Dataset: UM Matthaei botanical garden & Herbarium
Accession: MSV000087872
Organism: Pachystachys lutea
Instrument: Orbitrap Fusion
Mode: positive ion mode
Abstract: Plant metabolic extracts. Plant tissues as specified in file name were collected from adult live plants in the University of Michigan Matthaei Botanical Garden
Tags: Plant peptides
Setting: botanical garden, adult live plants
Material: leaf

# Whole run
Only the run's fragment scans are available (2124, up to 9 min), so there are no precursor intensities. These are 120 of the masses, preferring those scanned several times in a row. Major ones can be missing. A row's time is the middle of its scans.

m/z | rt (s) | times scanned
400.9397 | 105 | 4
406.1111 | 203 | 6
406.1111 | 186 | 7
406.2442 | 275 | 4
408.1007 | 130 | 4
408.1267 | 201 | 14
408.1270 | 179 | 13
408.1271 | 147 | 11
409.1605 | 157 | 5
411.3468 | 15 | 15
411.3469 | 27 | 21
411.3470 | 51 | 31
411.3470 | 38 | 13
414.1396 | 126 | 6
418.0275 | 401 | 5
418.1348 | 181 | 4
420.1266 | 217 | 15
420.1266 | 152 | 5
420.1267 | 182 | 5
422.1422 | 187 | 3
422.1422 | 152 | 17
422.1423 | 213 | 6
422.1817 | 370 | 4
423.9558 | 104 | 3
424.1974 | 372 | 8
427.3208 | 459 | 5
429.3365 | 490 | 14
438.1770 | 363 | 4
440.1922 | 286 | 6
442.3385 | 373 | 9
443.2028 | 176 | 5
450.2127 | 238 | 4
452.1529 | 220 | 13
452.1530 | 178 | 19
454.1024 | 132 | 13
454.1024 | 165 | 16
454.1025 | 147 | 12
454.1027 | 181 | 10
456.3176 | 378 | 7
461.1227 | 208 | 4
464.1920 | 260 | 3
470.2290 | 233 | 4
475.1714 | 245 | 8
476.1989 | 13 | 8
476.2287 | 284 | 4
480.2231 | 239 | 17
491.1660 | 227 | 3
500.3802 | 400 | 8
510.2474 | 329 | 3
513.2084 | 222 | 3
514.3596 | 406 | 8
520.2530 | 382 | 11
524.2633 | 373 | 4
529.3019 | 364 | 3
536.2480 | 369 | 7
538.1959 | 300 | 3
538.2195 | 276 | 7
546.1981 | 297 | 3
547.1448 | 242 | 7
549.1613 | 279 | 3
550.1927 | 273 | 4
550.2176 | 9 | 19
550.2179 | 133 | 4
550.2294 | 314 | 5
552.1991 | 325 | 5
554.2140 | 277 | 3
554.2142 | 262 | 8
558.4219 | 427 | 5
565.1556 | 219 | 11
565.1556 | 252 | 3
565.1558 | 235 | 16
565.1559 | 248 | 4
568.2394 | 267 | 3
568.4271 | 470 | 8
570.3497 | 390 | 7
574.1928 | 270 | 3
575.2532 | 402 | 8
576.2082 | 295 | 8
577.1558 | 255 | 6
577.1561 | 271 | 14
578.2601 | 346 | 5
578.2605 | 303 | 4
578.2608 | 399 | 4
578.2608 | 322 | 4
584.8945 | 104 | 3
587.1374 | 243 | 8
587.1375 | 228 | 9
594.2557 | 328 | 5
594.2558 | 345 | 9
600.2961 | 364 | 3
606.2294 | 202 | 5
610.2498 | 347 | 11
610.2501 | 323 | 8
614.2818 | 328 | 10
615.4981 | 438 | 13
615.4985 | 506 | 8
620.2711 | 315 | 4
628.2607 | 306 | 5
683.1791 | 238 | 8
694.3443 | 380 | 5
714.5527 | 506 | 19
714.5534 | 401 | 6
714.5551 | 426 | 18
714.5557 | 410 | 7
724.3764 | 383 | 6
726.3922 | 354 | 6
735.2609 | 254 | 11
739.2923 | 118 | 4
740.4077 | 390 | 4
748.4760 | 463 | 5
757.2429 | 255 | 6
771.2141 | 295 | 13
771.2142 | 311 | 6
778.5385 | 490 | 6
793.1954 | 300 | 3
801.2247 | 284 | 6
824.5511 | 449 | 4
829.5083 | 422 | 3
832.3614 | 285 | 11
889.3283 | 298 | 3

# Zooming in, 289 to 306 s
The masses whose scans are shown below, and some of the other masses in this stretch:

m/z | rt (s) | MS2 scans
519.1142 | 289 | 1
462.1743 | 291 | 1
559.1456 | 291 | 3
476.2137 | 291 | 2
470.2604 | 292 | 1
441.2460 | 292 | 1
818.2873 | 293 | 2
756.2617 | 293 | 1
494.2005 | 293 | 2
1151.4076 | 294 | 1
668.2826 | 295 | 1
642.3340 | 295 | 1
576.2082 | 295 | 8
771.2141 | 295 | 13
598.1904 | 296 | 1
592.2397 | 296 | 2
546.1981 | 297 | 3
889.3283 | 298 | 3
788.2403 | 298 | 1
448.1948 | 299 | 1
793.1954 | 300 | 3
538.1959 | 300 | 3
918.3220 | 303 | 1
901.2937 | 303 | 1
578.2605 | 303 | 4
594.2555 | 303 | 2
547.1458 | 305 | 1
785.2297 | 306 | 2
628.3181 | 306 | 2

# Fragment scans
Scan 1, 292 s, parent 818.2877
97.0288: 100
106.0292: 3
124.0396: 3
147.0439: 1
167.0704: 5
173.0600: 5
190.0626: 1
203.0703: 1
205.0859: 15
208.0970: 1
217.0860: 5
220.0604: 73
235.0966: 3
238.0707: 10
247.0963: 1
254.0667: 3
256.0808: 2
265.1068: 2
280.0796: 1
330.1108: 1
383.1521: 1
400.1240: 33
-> Best ion formula, uncertain: C39H48NO18+. Confidence 0.51.
Annotated peaks: 97.0288: C5H5O2+ | 167.0704: C9H11O3+ | 173.0600: C11H9O2+ | 205.0859: C12H13O3+ | 217.0860: C13H13O3+ | 220.0604: C11H10NO4+ | 238.0707: C11H12NO5+ | 400.1240: C17H22NO10+

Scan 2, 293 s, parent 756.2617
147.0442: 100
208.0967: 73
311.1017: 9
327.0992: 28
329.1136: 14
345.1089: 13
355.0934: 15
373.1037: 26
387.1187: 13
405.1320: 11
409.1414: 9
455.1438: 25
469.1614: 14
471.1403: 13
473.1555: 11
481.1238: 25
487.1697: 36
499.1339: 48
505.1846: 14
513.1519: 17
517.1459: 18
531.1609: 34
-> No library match. Tentative formulas, best first: C36H42N3O15+ 0.11.

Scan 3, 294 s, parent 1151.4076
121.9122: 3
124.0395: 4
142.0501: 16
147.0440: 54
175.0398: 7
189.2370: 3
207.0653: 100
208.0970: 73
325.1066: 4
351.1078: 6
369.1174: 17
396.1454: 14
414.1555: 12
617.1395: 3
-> Composition C56H67N2O24+; not identified further. Another ion of the same compound would help confirm this. Confidence 0.93.
Annotated peaks: 124.0395: C6H6NO2+ | 142.0501: C6H8NO3+ | 147.0440: C9H7O2+ | 175.0398: C10H7O3+ | 207.0653: C11H11O4+ | 208.0970: C11H14NO3+ | 325.1066: C19H17O5+ | 351.1078: C17H19O8+ | 369.1174: C17H21O9+ | 396.1454: C22H22NO6+ | 414.1555: C22H24NO7+

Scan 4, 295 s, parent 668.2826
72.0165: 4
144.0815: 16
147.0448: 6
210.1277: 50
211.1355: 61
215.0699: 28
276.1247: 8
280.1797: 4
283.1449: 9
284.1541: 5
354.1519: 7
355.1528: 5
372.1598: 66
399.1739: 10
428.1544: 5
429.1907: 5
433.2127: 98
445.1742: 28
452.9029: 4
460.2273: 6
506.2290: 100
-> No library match. No confident formula. Mass differences fit C6H10O5 to 506.2290. Low-mass fragments fit 144.0815 C10H10N+.

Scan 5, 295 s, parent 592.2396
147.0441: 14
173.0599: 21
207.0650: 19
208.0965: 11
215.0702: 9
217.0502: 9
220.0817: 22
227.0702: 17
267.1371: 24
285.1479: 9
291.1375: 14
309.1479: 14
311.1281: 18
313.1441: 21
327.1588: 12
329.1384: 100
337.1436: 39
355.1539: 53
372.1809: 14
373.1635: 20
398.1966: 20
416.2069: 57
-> Composition C29H38NO12+; not identified further. Confidence 0.95.
Annotated peaks: 147.0441: C9H7O2+ | 173.0599: C11H9O2+ | 207.0650: C11H11O4+ | 208.0965: C11H14NO3+ | 215.0702: C13H11O3+ | 217.0502: C12H9O4+ | 220.0817: C8H14NO6+ | 227.0702: C14H11O3+ | 285.1479: C18H21O3+ | 291.1375: C20H19O2+ | 309.1479: C20H21O3+ | 311.1281: C19H19O4+ | 313.1441: C19H21O4+ | 327.1588: C20H23O4+ | 329.1384: C19H21O5+ | 337.1436: C21H21O4+ | 355.1539: C21H23O5+ | 372.1809: C21H26NO5+ | 373.1635: C21H25O6+ | 398.1966: C23H28NO5+ | 416.2069: C23H30NO6+

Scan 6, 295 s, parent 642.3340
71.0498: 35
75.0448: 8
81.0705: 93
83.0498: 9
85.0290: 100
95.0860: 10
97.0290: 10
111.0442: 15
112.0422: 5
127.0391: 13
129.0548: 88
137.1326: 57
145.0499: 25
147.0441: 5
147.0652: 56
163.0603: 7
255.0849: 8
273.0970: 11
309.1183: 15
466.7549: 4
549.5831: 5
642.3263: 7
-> Likely formula C28H48O15 ([M+NH4]+, ion C28H52NO15+). Confidence 0.82.
Annotated peaks: 71.0498: C4H7O+ | 75.0448: C3H7O2+ | 81.0705: C6H9+ | 83.0498: C5H7O+ | 85.0290: C4H5O2+ | 95.0860: C7H11+ | 97.0290: C5H5O2+ | 111.0442: C6H7O2+ | 127.0391: C6H7O3+ | 129.0548: C6H9O3+ | 137.1326: C10H17+ | 145.0499: C6H9O4+ | 147.0441: C9H7O2+ | 147.0652: C6H11O4+ | 163.0603: C6H11O5+ | 273.0970: C12H17O7+ | 309.1183: C12H21O9+ | 642.3263: C28H52NO15+ (precursor)

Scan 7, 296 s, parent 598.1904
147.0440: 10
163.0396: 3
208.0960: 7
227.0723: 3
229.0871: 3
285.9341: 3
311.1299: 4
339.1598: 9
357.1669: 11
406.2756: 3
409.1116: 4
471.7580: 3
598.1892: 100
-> Likely formula C28H33NO12 ([M+Na]+, ion C28H33NNaO12+). This scan alone may not settle the call. Confidence 0.72.
Annotated peaks: 147.0440: C9H7O2+ | 163.0396: C9H7O3+ | 227.0723: C17H9N+• | 229.0871: C14H13O3+ | 311.1299: C22H17NO+• | 339.1598: C21H23O4+ | 357.1669: C19H26NaO5+ | 409.1116: C17H22NaO10+ | 598.1892: C28H33NNaO12+ (precursor)

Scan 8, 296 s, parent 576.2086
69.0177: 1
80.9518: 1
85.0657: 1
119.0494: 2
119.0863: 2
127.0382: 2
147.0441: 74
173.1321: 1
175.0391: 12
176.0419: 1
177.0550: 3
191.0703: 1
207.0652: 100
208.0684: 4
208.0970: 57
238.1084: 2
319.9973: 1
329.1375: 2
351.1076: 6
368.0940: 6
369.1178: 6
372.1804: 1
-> Elutes with scan 7, and the two masses fit one molecule, C28H33NO12, as [M+Na]+ there and [M+H]+ here. That would make the ion C28H34NO12+.
Annotated peaks: 147.0441: C9H7O2+ | 175.0391: C10H7O3+ | 207.0652: C11H11O4+ | 208.0970: C11H14NO3+ | 351.1076: C17H19O8+ | 369.1178: C17H21O9+

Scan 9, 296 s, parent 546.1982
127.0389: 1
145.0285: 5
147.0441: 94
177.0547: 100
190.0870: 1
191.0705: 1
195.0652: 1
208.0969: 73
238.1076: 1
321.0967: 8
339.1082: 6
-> Likely formula C27H31NO11 ([M+H]+, ion C27H32NO11+). Confidence 0.77.
Annotated peaks: 145.0285: C9H5O2+ | 147.0441: C9H7O2+ | 177.0547: C10H9O3+ | 208.0969: C11H14NO3+ | 321.0967: C16H17O7+ | 339.1082: C16H19O8+

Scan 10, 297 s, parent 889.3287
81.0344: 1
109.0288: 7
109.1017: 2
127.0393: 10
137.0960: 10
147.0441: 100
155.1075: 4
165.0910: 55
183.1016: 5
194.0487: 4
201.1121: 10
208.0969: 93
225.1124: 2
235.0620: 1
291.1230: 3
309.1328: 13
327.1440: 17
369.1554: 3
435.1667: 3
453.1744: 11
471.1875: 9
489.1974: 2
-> Best ion formula, uncertain: C39H62KO18S+. Another ion of the same compound would help confirm this. Confidence 0.55.
Annotated peaks: 109.0288: C6H5O2+ | 127.0393: C6H7O3+ | 137.0960: C9H13O+ | 147.0441: C9H7O2+ | 165.0910: C10H13O2+ | 183.1016: C10H15O3+ | 201.1121: C10H17O4+ | 309.1328: C16H21O6+ | 327.1440: C16H23O7+ | 471.1875: C22H31O11+

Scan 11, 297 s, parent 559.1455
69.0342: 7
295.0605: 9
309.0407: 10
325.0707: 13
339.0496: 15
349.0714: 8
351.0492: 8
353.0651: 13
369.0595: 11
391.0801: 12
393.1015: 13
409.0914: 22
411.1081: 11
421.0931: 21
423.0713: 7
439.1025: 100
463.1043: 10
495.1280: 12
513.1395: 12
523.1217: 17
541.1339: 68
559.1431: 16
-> Best ion formula, uncertain: C27H27O13+. Confidence 0.81.
Annotated peaks: 69.0342: C4H5O+ | 295.0605: C17H11O5+ | 309.0407: C17H9O6+ | 325.0707: C18H13O6+ | 339.0496: C18H11O7+ | 349.0714: C20H13O6+ | 351.0492: C19H11O7+ | 353.0651: C19H13O7+ | 369.0595: C19H13O8+ | 391.0801: C22H15O7+ | 409.0914: C22H17O8+ | 411.1081: C22H19O8+ | 421.0931: C23H17O8+ | 423.0713: C22H15O9+ | 439.1025: C23H19O9+ | 463.1043: C25H19O9+ | 495.1280: C26H23O10+ | 513.1395: C26H25O11+ | 541.1339: C27H25O12+ | 559.1431: C27H27O13+ (precursor)

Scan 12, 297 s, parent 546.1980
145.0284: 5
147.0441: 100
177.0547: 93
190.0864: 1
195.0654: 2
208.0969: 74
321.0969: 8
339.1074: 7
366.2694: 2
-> Likely formula C27H31NO11 ([M+H]+, ion C27H32NO11+). Confidence 0.77. Likely class: Cinnamic acids and derivatives.
Annotated peaks: 145.0284: C9H5O2+ | 147.0441: C9H7O2+ | 177.0547: C10H9O3+ | 208.0969: C11H14NO3+ | 321.0969: C16H17O7+ | 339.1074: C16H19O8+

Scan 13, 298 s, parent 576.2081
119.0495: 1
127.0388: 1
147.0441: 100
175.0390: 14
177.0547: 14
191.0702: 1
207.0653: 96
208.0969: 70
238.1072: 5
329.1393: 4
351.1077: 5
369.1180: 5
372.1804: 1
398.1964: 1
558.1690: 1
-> Elutes with scan 7, and together they fit one molecule, C28H33NO12, as [M+Na]+ there and [M+H]+ here. The ion is then C28H34NO12+.
Annotated peaks: 147.0441: C9H7O2+ | 175.0390: C10H7O3+ | 177.0547: C10H9O3+ | 207.0653: C11H11O4+ | 208.0969: C11H14NO3+ | 238.1072: C12H16NO4+ | 351.1077: C17H19O8+ | 369.1180: C17H21O9+

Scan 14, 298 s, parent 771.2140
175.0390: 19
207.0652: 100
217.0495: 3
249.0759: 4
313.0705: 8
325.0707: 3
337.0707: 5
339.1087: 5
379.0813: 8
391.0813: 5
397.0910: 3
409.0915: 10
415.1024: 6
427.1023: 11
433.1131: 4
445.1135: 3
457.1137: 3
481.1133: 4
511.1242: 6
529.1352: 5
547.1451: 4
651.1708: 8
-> Composition C37H39O18+; not identified further. Confidence 1.00.
Annotated peaks: 175.0390: C10H7O3+ | 207.0652: C11H11O4+ | 313.0705: C17H13O6+ | 337.0707: C19H13O6+ | 339.1087: C16H19O8+ | 379.0813: C21H15O7+ | 391.0813: C22H15O7+ | 409.0915: C22H17O8+ | 415.1024: C21H19O9+ | 427.1023: C22H19O9+ | 433.1131: C21H21O10+ | 481.1133: C25H21O10+ | 511.1242: C26H23O11+ | 529.1352: C26H25O12+ | 651.1708: C33H31O14+

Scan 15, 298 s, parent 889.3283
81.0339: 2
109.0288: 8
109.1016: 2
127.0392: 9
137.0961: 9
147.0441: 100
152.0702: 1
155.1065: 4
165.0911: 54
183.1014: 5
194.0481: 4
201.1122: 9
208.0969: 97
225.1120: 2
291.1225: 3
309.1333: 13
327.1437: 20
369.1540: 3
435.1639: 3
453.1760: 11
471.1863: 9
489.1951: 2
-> Best ion formula, uncertain: C39H62KO18S+. Another ion of the same compound would help confirm this. Confidence 0.54.
Annotated peaks: 109.0288: C6H5O2+ | 127.0392: C6H7O3+ | 137.0961: C9H13O+ | 147.0441: C9H7O2+ | 165.0911: C10H13O2+ | 183.1014: C10H15O3+ | 201.1122: C10H17O4+ | 309.1333: C16H21O6+ | 327.1437: C16H23O7+ | 453.1760: C22H29O10+

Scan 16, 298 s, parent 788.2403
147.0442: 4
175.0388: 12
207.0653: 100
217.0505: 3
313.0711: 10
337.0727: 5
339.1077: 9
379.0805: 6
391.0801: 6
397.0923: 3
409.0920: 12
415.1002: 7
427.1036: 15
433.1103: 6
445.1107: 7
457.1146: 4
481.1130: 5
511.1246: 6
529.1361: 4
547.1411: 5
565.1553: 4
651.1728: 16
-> Likely formula C37H38O18 ([M+NH4]+, ion C37H42NO18+). Confidence 0.98. Likely class: Flavonoids.
Possible structures for C37H38O18 [M+NH4]+ (probability): COc1cc(C=CC(=O)OC2C(c3c(O)c(C4OC(CO)C(O)C(O)C4O)c4oc(-c5ccc(O)cc5)cc(=O)c4c3O)OCC(O)C2O)cc(OC)c1O: 0.08 | COc1cc(C=CC(=O)OC2C(c3c(O)c(C4OC(CO)C(O)C(O)C4O)c(O)c4c(=O)cc(-c5ccc(O)cc5)oc34)OCC(O)C2O)cc(OC)c1O: 0.08 | something else: 0.84
Annotated peaks: 147.0442: C9H7O2+ | 175.0388: C10H7O3+ | 207.0653: C11H11O4+ | 313.0711: C17H13O6+ | 339.1077: C16H19O8+ | 379.0805: C21H15O7+ | 391.0801: C22H15O7+ | 409.0920: C22H17O8+ | 427.1036: C22H19O9+ | 457.1146: C23H21O10+ | 481.1130: C25H21O10+ | 511.1246: C26H23O11+ | 529.1361: C26H25O12+ | 565.1553: C26H29O14+ | 651.1728: C33H31O14+

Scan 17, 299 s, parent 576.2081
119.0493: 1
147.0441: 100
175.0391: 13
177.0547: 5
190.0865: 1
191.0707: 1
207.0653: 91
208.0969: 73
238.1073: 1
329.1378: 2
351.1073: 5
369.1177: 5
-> Elutes with scan 7, and the two masses fit one molecule, C28H33NO12, as [M+Na]+ there and [M+H]+ here. So this ion is probably C28H34NO12+.
Annotated peaks: 147.0441: C9H7O2+ | 175.0391: C10H7O3+ | 177.0547: C10H9O3+ | 207.0653: C11H11O4+ | 208.0969: C11H14NO3+ | 351.1073: C17H19O8+ | 369.1177: C17H21O9+

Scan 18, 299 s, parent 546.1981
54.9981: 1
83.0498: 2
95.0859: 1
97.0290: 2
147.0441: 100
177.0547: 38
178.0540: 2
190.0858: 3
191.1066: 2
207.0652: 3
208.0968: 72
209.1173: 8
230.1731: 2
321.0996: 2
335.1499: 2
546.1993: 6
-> Composition C27H32NO11+; not identified further. Confidence 0.99.
Annotated peaks: 147.0441: C9H7O2+ | 177.0547: C10H9O3+ | 208.0968: C11H14NO3+ | 209.1173: C12H17O3+ | 546.1993: C27H32NO11+ (precursor)

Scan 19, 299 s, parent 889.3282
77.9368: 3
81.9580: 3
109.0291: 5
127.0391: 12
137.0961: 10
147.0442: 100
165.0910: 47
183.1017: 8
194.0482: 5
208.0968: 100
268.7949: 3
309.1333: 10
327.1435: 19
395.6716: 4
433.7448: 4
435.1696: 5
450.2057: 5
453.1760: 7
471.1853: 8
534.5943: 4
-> Best ion formula, uncertain: C39H62KO18S+. Another ion of the same compound would help confirm this. Confidence 0.62.
Annotated peaks: 109.0291: C6H5O2+ | 127.0391: C6H7O3+ | 137.0961: C9H13O+ | 147.0442: C9H7O2+ | 165.0910: C10H13O2+ | 183.1017: C10H15O3+ | 309.1333: C16H21O6+ | 327.1435: C16H23O7+ | 453.1760: C22H29O10+

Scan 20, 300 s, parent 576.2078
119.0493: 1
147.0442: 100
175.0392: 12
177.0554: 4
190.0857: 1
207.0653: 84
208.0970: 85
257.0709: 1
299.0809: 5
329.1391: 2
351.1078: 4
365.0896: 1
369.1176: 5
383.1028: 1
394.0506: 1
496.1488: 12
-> Comes out with scan 7, and the two masses fit one molecule, C28H33NO12, as [M+Na]+ there and [M+H]+ here. That would make the ion C28H34NO12+.
Annotated peaks: 147.0442: C9H7O2+ | 175.0392: C10H7O3+ | 177.0554: C10H9O3+ | 207.0653: C11H11O4+ | 208.0970: C11H14NO3+ | 369.1176: C17H21O9+

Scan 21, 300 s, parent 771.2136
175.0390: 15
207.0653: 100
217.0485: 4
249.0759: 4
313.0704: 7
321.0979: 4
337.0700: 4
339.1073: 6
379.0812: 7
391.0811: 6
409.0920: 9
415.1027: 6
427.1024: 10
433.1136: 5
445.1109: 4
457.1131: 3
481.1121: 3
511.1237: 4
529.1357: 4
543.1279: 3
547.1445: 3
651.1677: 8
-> Elutes with scan 16, and together they fit one molecule, C37H38O18, as [M+NH4]+ there and [M+H]+ here. That would make the ion C37H39O18+.
Annotated peaks: 175.0390: C10H7O3+ | 207.0653: C11H11O4+ | 313.0704: C17H13O6+ | 321.0979: C16H17O7+ | 339.1073: C16H19O8+ | 379.0812: C21H15O7+ | 391.0811: C22H15O7+ | 409.0920: C22H17O8+ | 415.1027: C21H19O9+ | 427.1024: C22H19O9+ | 433.1136: C21H21O10+ | 511.1237: C26H23O11+

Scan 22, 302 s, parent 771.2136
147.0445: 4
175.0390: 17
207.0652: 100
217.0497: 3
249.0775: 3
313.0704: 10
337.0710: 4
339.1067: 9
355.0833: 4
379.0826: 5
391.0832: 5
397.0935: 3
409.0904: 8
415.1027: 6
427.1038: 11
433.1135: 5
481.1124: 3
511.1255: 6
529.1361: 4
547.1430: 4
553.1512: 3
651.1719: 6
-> Comes out with scan 16, and together they fit one molecule, C37H38O18, as [M+NH4]+ there and [M+H]+ here. The ion is then C37H39O18+.
Annotated peaks: 175.0390: C10H7O3+ | 207.0652: C11H11O4+ | 313.0704: C17H13O6+ | 339.1067: C16H19O8+ | 379.0826: C21H15O7+ | 391.0832: C22H15O7+ | 415.1027: C21H19O9+ | 427.1038: C22H19O9+ | 433.1135: C21H21O10+ | 511.1255: C26H23O11+ | 651.1719: C33H31O14+

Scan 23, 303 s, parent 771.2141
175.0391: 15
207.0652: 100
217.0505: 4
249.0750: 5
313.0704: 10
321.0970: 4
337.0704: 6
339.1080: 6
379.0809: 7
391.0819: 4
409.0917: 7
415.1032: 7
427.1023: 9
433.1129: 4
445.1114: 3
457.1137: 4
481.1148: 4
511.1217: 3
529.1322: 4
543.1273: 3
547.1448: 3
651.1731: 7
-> Comes out with scan 16, and the two masses fit one molecule, C37H38O18, as [M+NH4]+ there and [M+H]+ here. That would make the ion C37H39O18+.
Annotated peaks: 175.0391: C10H7O3+ | 207.0652: C11H11O4+ | 249.0750: C13H13O5+ | 313.0704: C17H13O6+ | 337.0704: C19H13O6+ | 339.1080: C16H19O8+ | 379.0809: C21H15O7+ | 391.0819: C22H15O7+ | 409.0917: C22H17O8+ | 415.1032: C21H19O9+ | 427.1023: C22H19O9+ | 457.1137: C23H21O10+ | 651.1731: C33H31O14+

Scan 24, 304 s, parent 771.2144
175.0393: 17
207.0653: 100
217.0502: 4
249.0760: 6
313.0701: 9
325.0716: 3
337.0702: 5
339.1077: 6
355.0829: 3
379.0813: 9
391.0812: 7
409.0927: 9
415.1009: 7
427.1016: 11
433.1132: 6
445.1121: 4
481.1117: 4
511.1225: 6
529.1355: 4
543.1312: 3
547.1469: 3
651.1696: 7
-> Appears at about the same time as scan 16, and the two masses fit one molecule, C37H38O18, as [M+NH4]+ there and [M+H]+ here. The ion is then C37H39O18+.
Annotated peaks: 175.0393: C10H7O3+ | 207.0653: C11H11O4+ | 217.0502: C12H9O4+ | 249.0760: C13H13O5+ | 313.0701: C17H13O6+ | 337.0702: C19H13O6+ | 339.1077: C16H19O8+ | 379.0813: C21H15O7+ | 391.0812: C22H15O7+ | 409.0927: C22H17O8+ | 427.1016: C22H19O9+ | 433.1132: C21H21O10+ | 511.1225: C26H23O11+ | 529.1355: C26H25O12+ | 651.1696: C33H31O14+

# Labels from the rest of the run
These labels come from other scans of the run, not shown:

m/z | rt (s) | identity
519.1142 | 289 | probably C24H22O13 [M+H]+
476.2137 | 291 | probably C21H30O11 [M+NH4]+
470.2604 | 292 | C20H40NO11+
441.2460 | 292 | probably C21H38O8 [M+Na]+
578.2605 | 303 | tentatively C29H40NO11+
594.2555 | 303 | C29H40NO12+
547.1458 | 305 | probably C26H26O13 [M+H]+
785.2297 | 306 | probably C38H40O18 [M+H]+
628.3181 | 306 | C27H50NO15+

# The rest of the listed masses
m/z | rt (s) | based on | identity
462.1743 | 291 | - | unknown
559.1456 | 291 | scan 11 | tentatively C27H27O13+
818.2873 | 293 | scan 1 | tentatively C39H48NO18+
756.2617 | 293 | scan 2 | unknown
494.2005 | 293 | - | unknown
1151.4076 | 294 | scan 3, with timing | probably [2M+H]+ of the molecule that gives 576.2082 (C28H33NO12)
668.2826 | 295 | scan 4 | unknown
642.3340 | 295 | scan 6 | probably C28H48O15 [M+NH4]+
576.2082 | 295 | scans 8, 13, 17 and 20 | probably C28H33NO12 [M+H]+
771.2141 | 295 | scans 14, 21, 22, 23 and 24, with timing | probably [M+H]+ of the molecule that gives 788.2403 (C37H38O18)
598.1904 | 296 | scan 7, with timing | probably [M+Na]+ of the molecule that gives 576.2082 (C28H33NO12)
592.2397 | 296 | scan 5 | C29H38NO12+
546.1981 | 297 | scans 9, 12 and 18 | probably C27H31NO11 [M+H]+
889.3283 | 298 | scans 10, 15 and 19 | tentatively C39H62KO18S+
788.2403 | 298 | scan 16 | probably C37H38O18 [M+NH4]+
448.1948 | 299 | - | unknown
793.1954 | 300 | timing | probably [M+Na]+ of the molecule that gives 788.2403 (C37H38O18)
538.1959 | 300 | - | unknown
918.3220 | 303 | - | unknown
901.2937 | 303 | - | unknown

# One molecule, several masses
- At 295 s, 3 masses probably come from one molecule, C28H33NO12: 576.2082 [M+H]+, 598.1904 [M+Na]+ and 1151.4076 [2M+H]+.
- At 298 s, 3 masses probably come from one molecule, C37H38O18: 788.2403 [M+NH4]+, 771.2141 [M+H]+ and 793.1954 [M+Na]+.